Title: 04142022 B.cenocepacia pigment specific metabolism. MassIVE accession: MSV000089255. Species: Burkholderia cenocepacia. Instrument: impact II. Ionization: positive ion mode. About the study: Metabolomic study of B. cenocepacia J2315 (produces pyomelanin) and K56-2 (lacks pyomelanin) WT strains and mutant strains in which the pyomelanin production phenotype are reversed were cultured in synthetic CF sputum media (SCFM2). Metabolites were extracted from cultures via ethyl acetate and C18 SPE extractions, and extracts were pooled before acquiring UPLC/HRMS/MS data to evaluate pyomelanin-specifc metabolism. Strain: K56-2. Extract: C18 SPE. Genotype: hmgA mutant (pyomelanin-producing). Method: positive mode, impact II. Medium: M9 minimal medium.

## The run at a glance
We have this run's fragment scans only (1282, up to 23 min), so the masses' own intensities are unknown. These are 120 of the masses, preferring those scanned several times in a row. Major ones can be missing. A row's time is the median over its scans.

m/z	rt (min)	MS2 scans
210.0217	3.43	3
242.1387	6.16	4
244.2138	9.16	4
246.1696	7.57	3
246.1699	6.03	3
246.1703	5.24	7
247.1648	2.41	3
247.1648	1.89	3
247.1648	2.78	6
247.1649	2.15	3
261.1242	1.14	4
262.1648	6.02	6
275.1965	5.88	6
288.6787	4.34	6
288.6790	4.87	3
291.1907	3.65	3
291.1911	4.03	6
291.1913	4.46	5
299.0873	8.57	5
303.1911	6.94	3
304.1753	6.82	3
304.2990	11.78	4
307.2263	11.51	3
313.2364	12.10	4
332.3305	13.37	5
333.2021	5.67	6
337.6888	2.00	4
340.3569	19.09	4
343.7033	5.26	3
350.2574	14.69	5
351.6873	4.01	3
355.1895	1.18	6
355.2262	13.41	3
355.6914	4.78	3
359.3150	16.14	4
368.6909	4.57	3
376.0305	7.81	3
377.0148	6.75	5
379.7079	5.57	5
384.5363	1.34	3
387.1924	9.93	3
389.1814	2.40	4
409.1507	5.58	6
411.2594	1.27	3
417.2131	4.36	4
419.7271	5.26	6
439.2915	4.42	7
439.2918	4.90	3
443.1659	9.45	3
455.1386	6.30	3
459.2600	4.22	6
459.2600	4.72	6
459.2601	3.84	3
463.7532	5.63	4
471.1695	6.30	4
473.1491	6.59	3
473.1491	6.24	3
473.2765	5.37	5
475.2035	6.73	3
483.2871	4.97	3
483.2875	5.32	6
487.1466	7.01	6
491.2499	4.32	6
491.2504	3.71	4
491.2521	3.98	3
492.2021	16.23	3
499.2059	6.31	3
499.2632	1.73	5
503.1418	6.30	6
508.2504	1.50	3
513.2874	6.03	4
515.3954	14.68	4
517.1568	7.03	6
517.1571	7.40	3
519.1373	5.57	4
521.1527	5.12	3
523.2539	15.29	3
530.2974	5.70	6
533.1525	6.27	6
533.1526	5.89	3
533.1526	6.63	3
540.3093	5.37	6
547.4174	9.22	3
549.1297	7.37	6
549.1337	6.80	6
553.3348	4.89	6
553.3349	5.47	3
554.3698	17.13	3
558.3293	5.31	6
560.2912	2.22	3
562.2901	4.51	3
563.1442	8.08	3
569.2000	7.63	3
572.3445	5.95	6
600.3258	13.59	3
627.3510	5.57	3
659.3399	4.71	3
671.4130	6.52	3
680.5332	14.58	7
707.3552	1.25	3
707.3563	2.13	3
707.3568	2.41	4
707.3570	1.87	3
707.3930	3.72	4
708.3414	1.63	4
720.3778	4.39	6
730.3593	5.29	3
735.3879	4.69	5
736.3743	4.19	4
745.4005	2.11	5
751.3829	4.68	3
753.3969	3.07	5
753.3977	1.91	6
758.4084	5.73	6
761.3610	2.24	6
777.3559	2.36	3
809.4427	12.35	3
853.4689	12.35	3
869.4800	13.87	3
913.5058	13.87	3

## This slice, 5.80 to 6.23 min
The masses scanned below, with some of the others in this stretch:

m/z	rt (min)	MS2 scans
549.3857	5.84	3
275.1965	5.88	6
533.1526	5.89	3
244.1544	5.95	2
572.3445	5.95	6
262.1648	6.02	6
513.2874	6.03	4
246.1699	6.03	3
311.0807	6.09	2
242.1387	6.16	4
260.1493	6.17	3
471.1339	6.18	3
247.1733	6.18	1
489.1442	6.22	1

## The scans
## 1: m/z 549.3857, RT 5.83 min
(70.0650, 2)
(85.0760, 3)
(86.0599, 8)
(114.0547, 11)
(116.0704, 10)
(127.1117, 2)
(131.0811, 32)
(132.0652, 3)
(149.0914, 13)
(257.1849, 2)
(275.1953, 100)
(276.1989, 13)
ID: The ion is C26H53N4O8+. Class: Carboxylic acids and derivatives.
Annotated peaks:
  275.1953 C13H27N2O4+
  149.0914 C5H13N2O3+
  131.0811 C5H11N2O2+
  116.0704 C5H10NO2+
  114.0547 C5H8NO2+
  86.0599 C4H8NO+

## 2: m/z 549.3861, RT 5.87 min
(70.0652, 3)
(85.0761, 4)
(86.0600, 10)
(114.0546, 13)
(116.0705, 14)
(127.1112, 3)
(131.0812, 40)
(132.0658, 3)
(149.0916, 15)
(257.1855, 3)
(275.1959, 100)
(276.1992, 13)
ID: The ion is C26H53N4O8+. Class: Carboxylic acids and derivatives.
Annotated peaks:
  275.1959 C13H27N2O4+
  149.0916 C5H13N2O3+
  131.0812 C5H11N2O2+
  116.0705 C5H10NO2+
  114.0546 C5H8NO2+
  86.0600 C4H8NO+
  85.0761 C4H9N2+

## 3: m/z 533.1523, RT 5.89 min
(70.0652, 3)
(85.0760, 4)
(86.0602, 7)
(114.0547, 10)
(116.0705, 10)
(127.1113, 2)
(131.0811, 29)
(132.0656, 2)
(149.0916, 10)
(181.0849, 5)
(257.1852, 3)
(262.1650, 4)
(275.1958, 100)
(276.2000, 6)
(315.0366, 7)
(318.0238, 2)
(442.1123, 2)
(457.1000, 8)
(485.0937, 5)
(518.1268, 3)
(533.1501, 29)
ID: Small ions: 149.0916 C5H13N2O3+, 131.0811 C5H11N2O2+, 116.0705 C5H10NO2+, 114.0547 C5H8NO2+, 86.0602 C4H8NO+.

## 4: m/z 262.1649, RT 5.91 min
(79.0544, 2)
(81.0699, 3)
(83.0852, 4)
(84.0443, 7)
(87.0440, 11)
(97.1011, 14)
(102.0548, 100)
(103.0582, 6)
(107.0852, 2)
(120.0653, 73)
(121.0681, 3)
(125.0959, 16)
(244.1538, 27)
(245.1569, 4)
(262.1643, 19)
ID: Likely formula C12H23NO5 ([M+H]+, ion C12H24NO5+).
Annotated peaks:
  262.1643 precursor
  244.1538 C12H22NO4+ loss of H2O
  125.0959 C8H13O+ loss of C4H11NO4
  120.0653 C4H10NO3+ loss of C8H14O2
  102.0548 C4H8NO2+ loss of C8H16O3
  97.1011 C7H13+ loss of C5H11NO5
  87.0440 C4H7O2+ loss of C8H17NO3
  84.0443 C4H6NO+ loss of C8H18O4

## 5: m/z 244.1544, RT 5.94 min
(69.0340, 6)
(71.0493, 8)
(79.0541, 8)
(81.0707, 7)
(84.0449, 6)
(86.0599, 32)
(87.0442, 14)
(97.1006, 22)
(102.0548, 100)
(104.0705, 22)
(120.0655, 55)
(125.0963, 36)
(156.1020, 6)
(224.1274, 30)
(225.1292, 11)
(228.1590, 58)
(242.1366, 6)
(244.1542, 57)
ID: Elutes with scan 4, and the two masses fit one molecule, C12H23NO5, as [M+H]+ there and [M+H-H2O]+ here. The ion is then C12H22NO4+.
Annotated peaks:
  244.1542 precursor
  156.1020 C8H14NO2+ loss of C4H8O2
  125.0963 C8H13O+ loss of C4H9NO3
  120.0655 C4H10NO3+ loss of C8H12O
  104.0705 C4H10NO2+ loss of C8H12O2
  102.0548 C4H8NO2+ loss of C8H14O2
  97.1006 C7H13+ loss of C5H9NO4
  87.0442 C4H7O2+ loss of C8H15NO2
  86.0599 C4H8NO+ loss of C8H14O3
  84.0449 C4H6NO+ loss of C8H16O3
  81.0707 C6H9+ loss of C6H13NO4
  79.0541 C6H7+ loss of C6H15NO4
  71.0493 C4H7O+ loss of C8H15NO3
  69.0340 C4H5O+ loss of C8H17NO3

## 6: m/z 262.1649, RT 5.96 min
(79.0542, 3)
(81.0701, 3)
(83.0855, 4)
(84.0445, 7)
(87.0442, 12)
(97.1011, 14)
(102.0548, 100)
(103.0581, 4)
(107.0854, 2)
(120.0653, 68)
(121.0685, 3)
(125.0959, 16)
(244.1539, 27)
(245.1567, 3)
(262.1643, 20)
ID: Likely formula C12H23NO5 ([M+H]+, ion C12H24NO5+).
Annotated peaks:
  262.1643 precursor
  244.1539 C12H22NO4+ loss of H2O
  125.0959 C8H13O+ loss of C4H11NO4
  120.0653 C4H10NO3+ loss of C8H14O2
  102.0548 C4H8NO2+ loss of C8H16O3
  97.1011 C7H13+ loss of C5H11NO5
  87.0442 C4H7O2+ loss of C8H17NO3
  84.0445 C4H6NO+ loss of C8H18O4
  83.0855 C6H11+ loss of C6H13NO5

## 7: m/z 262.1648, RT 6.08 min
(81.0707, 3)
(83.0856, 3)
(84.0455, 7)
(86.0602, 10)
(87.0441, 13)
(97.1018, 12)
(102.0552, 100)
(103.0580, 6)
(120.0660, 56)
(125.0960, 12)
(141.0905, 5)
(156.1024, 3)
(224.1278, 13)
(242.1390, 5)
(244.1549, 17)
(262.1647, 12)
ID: Likely formula C12H23NO5 ([M+H]+, ion C12H24NO5+).
Annotated peaks:
  262.1647 precursor
  244.1549 C12H22NO4+ loss of H2O
  141.0905 C8H13O2+ loss of C4H11NO3
  125.0960 C8H13O+ loss of C4H11NO4
  120.0660 C4H10NO3+ loss of C8H14O2
  102.0552 C4H8NO2+ loss of C8H16O3
  97.1018 C7H13+ loss of C5H11NO5
  87.0441 C4H7O2+ loss of C8H17NO3
  86.0602 C4H8NO+ loss of C8H16O4

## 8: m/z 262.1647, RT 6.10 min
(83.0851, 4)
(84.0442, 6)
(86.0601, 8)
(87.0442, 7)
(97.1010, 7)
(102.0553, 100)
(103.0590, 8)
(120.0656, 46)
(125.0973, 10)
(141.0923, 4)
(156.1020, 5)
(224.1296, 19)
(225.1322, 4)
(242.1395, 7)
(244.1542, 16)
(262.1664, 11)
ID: Likely formula C12H23NO5 ([M+H]+, ion C12H24NO5+).
Annotated peaks:
  262.1664 precursor
  244.1542 C12H22NO4+ loss of H2O
  156.1020 C8H14NO2+ loss of C4H10O3
  120.0656 C4H10NO3+ loss of C8H14O2
  102.0553 C4H8NO2+ loss of C8H16O3
  97.1010 C7H13+ loss of C5H11NO5
  87.0442 C4H7O2+ loss of C8H17NO3
  86.0601 C4H8NO+ loss of C8H16O4
  84.0442 C4H6NO+ loss of C8H18O4

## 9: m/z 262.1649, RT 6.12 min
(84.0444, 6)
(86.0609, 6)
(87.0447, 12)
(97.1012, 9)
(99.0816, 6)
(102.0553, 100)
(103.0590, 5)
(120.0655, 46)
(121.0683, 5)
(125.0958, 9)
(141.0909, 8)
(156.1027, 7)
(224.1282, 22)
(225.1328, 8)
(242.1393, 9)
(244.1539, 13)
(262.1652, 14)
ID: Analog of Thr-C8:0 (CCCCCCCC(=O)NC(C(=O)O)C(C)O); mass difference +15.9949, +O. (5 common, 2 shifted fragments) That gives C12H23NO5 ([M+H]+). Treat the relationship as a lead only.
Annotated peaks:
  262.1652 precursor
  244.1539 C12H22NO4+ loss of H2O
  125.0958 C8H13O+ loss of C4H11NO4
  120.0655 C4H10NO3+ loss of C8H14O2
  102.0553 C4H8NO2+ loss of C8H16O3
  84.0444 C4H6NO+ loss of C8H18O4

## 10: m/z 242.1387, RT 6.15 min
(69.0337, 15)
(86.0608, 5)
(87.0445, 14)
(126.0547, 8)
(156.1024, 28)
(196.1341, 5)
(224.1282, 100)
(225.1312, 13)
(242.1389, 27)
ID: Likely formula C12H19NO4 ([M+H]+, ion C12H20NO4+).
Annotated peaks:
  242.1389 precursor
  224.1282 C12H18NO3+ loss of H2O
  156.1024 C8H14NO2+ loss of C4H6O2
  126.0547 C6H8NO2+ loss of C6H12O2
  87.0445 C4H7O2+ loss of C8H13NO2
  86.0608 C4H8NO+ loss of C8H12O3
  69.0337 C4H5O+ loss of C8H15NO3

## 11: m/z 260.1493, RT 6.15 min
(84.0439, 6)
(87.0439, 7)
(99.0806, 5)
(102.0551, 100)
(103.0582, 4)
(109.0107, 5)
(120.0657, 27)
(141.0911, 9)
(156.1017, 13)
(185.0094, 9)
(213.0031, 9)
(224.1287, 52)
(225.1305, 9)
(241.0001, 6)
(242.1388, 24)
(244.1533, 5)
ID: Likely formula C12H21NO5 ([M+H]+, ion C12H22NO5+).
Annotated peaks:
  242.1388 C12H20NO4+ loss of H2O
  224.1287 C12H18NO3+ loss of 2 H2O
  156.1017 C8H14NO2+ loss of C4H8O3
  141.0911 C8H13O2+ loss of C4H9NO3
  120.0657 C4H10NO3+ loss of C8H12O2
  102.0551 C4H8NO2+ loss of C8H14O3
  99.0806 C6H11O+ loss of C6H11NO4
  87.0439 C4H7O2+ loss of C8H15NO3
  84.0439 C4H6NO+ loss of C8H16O4

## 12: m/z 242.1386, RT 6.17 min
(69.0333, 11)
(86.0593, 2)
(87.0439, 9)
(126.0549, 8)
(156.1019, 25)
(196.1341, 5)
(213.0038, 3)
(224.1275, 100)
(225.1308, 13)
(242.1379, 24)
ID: Comes out with scan 11, and the two masses fit one molecule, C12H21NO5, as [M+H]+ there and [M+H-H2O]+ here. The ion is then C12H20NO4+.
Annotated peaks:
  242.1379 precursor
  224.1275 C12H18NO3+ loss of H2O
  156.1019 C8H14NO2+ loss of C4H6O2
  126.0549 C6H8NO2+ loss of C6H12O2
  87.0439 C4H7O2+ loss of C8H13NO2
  69.0333 C4H5O+ loss of C8H15NO3

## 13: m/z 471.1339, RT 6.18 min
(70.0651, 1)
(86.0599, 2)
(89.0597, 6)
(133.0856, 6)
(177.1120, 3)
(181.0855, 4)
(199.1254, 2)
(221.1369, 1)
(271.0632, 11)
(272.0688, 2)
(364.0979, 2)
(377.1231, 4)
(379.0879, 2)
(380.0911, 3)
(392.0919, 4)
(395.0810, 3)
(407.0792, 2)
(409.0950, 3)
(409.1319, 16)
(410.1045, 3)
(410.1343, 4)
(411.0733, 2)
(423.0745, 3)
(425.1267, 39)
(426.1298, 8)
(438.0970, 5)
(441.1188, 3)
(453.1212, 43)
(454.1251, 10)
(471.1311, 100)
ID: Small ions: 133.0856 C6H13O3+, 89.0597 C4H9O2+, 86.0599 C4H8NO+.

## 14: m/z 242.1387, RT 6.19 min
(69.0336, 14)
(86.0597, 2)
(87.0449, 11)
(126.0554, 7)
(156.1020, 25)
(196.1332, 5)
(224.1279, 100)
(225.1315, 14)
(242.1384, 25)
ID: Elutes with scan 11, and the two masses fit one molecule, C12H21NO5, as [M+H]+ there and [M+H-H2O]+ here. The ion is then C12H20NO4+.
Annotated peaks:
  242.1384 precursor
  224.1279 C12H18NO3+ loss of H2O
  196.1332 C11H18NO2+ loss of CH2O2
  156.1020 C8H14NO2+ loss of C4H6O2
  126.0554 C6H8NO2+ loss of C6H12O2
  87.0449 C4H7O2+ loss of C8H13NO2
  69.0336 C4H5O+ loss of C8H15NO3

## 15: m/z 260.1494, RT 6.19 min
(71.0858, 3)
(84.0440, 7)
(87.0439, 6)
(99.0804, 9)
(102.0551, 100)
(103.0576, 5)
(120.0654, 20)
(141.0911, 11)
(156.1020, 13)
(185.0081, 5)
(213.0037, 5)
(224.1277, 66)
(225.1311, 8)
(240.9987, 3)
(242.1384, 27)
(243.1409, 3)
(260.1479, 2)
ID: Likely formula C12H21NO5 ([M+H]+, ion C12H22NO5+).
Annotated peaks:
  260.1479 precursor
  242.1384 C12H20NO4+ loss of H2O
  224.1277 C12H18NO3+ loss of 2 H2O
  156.1020 C8H14NO2+ loss of C4H8O3
  141.0911 C8H13O2+ loss of C4H9NO3
  120.0654 C4H10NO3+ loss of C8H12O2
  102.0551 C4H8NO2+ loss of C8H14O3
  99.0804 C6H11O+ loss of C6H11NO4
  87.0439 C4H7O2+ loss of C8H15NO3
  84.0440 C4H6NO+ loss of C8H16O4

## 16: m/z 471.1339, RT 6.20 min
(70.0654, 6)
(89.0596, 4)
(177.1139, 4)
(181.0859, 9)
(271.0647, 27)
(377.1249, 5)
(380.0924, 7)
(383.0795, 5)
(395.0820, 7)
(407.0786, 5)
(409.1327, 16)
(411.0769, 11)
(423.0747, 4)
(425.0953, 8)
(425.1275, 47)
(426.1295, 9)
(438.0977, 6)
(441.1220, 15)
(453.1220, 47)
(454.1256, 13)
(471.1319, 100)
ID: Precursor loses CH2O2 to 425.1275. Small ions: 89.0596 C4H9O2+, 70.0654 C4H8N+.

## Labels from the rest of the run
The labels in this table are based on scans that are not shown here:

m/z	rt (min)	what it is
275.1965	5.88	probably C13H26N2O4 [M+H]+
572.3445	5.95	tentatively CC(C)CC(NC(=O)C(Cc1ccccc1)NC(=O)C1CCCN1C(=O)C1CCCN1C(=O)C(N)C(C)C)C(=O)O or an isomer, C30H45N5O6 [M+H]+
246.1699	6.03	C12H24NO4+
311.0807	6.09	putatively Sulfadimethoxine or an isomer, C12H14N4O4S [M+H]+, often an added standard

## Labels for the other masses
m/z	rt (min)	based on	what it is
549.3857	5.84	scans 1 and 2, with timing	probably [2M+H]+ of the molecule that gives 275.1965 (C13H26N2O4)
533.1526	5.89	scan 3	unlabelled
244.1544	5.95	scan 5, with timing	probably [M+H-H2O]+ of the molecule that gives 262.1648 (C12H23NO5)
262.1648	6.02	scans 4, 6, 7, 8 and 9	probably C12H23NO5 [M+H]+
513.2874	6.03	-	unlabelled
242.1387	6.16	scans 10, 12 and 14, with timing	probably [M+H-H2O]+ of the molecule that gives 260.1493 (C12H21NO5)
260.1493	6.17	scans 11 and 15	probably C12H21NO5 [M+H]+
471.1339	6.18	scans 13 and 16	unlabelled
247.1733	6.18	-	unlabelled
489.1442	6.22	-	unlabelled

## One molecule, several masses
- At 5.88 min, 2 masses probably come from one molecule, C13H26N2O4: 275.1965 [M+H]+ and 549.3857 [2M+H]+.
- At 6.02 min, 2 masses probably come from one molecule, C12H23NO5: 262.1648 [M+H]+ and 244.1544 [M+H-H2O]+.
- At 6.17 min, 2 masses probably come from one molecule, C12H21NO5: 260.1493 [M+H]+ and 242.1387 [M+H-H2O]+.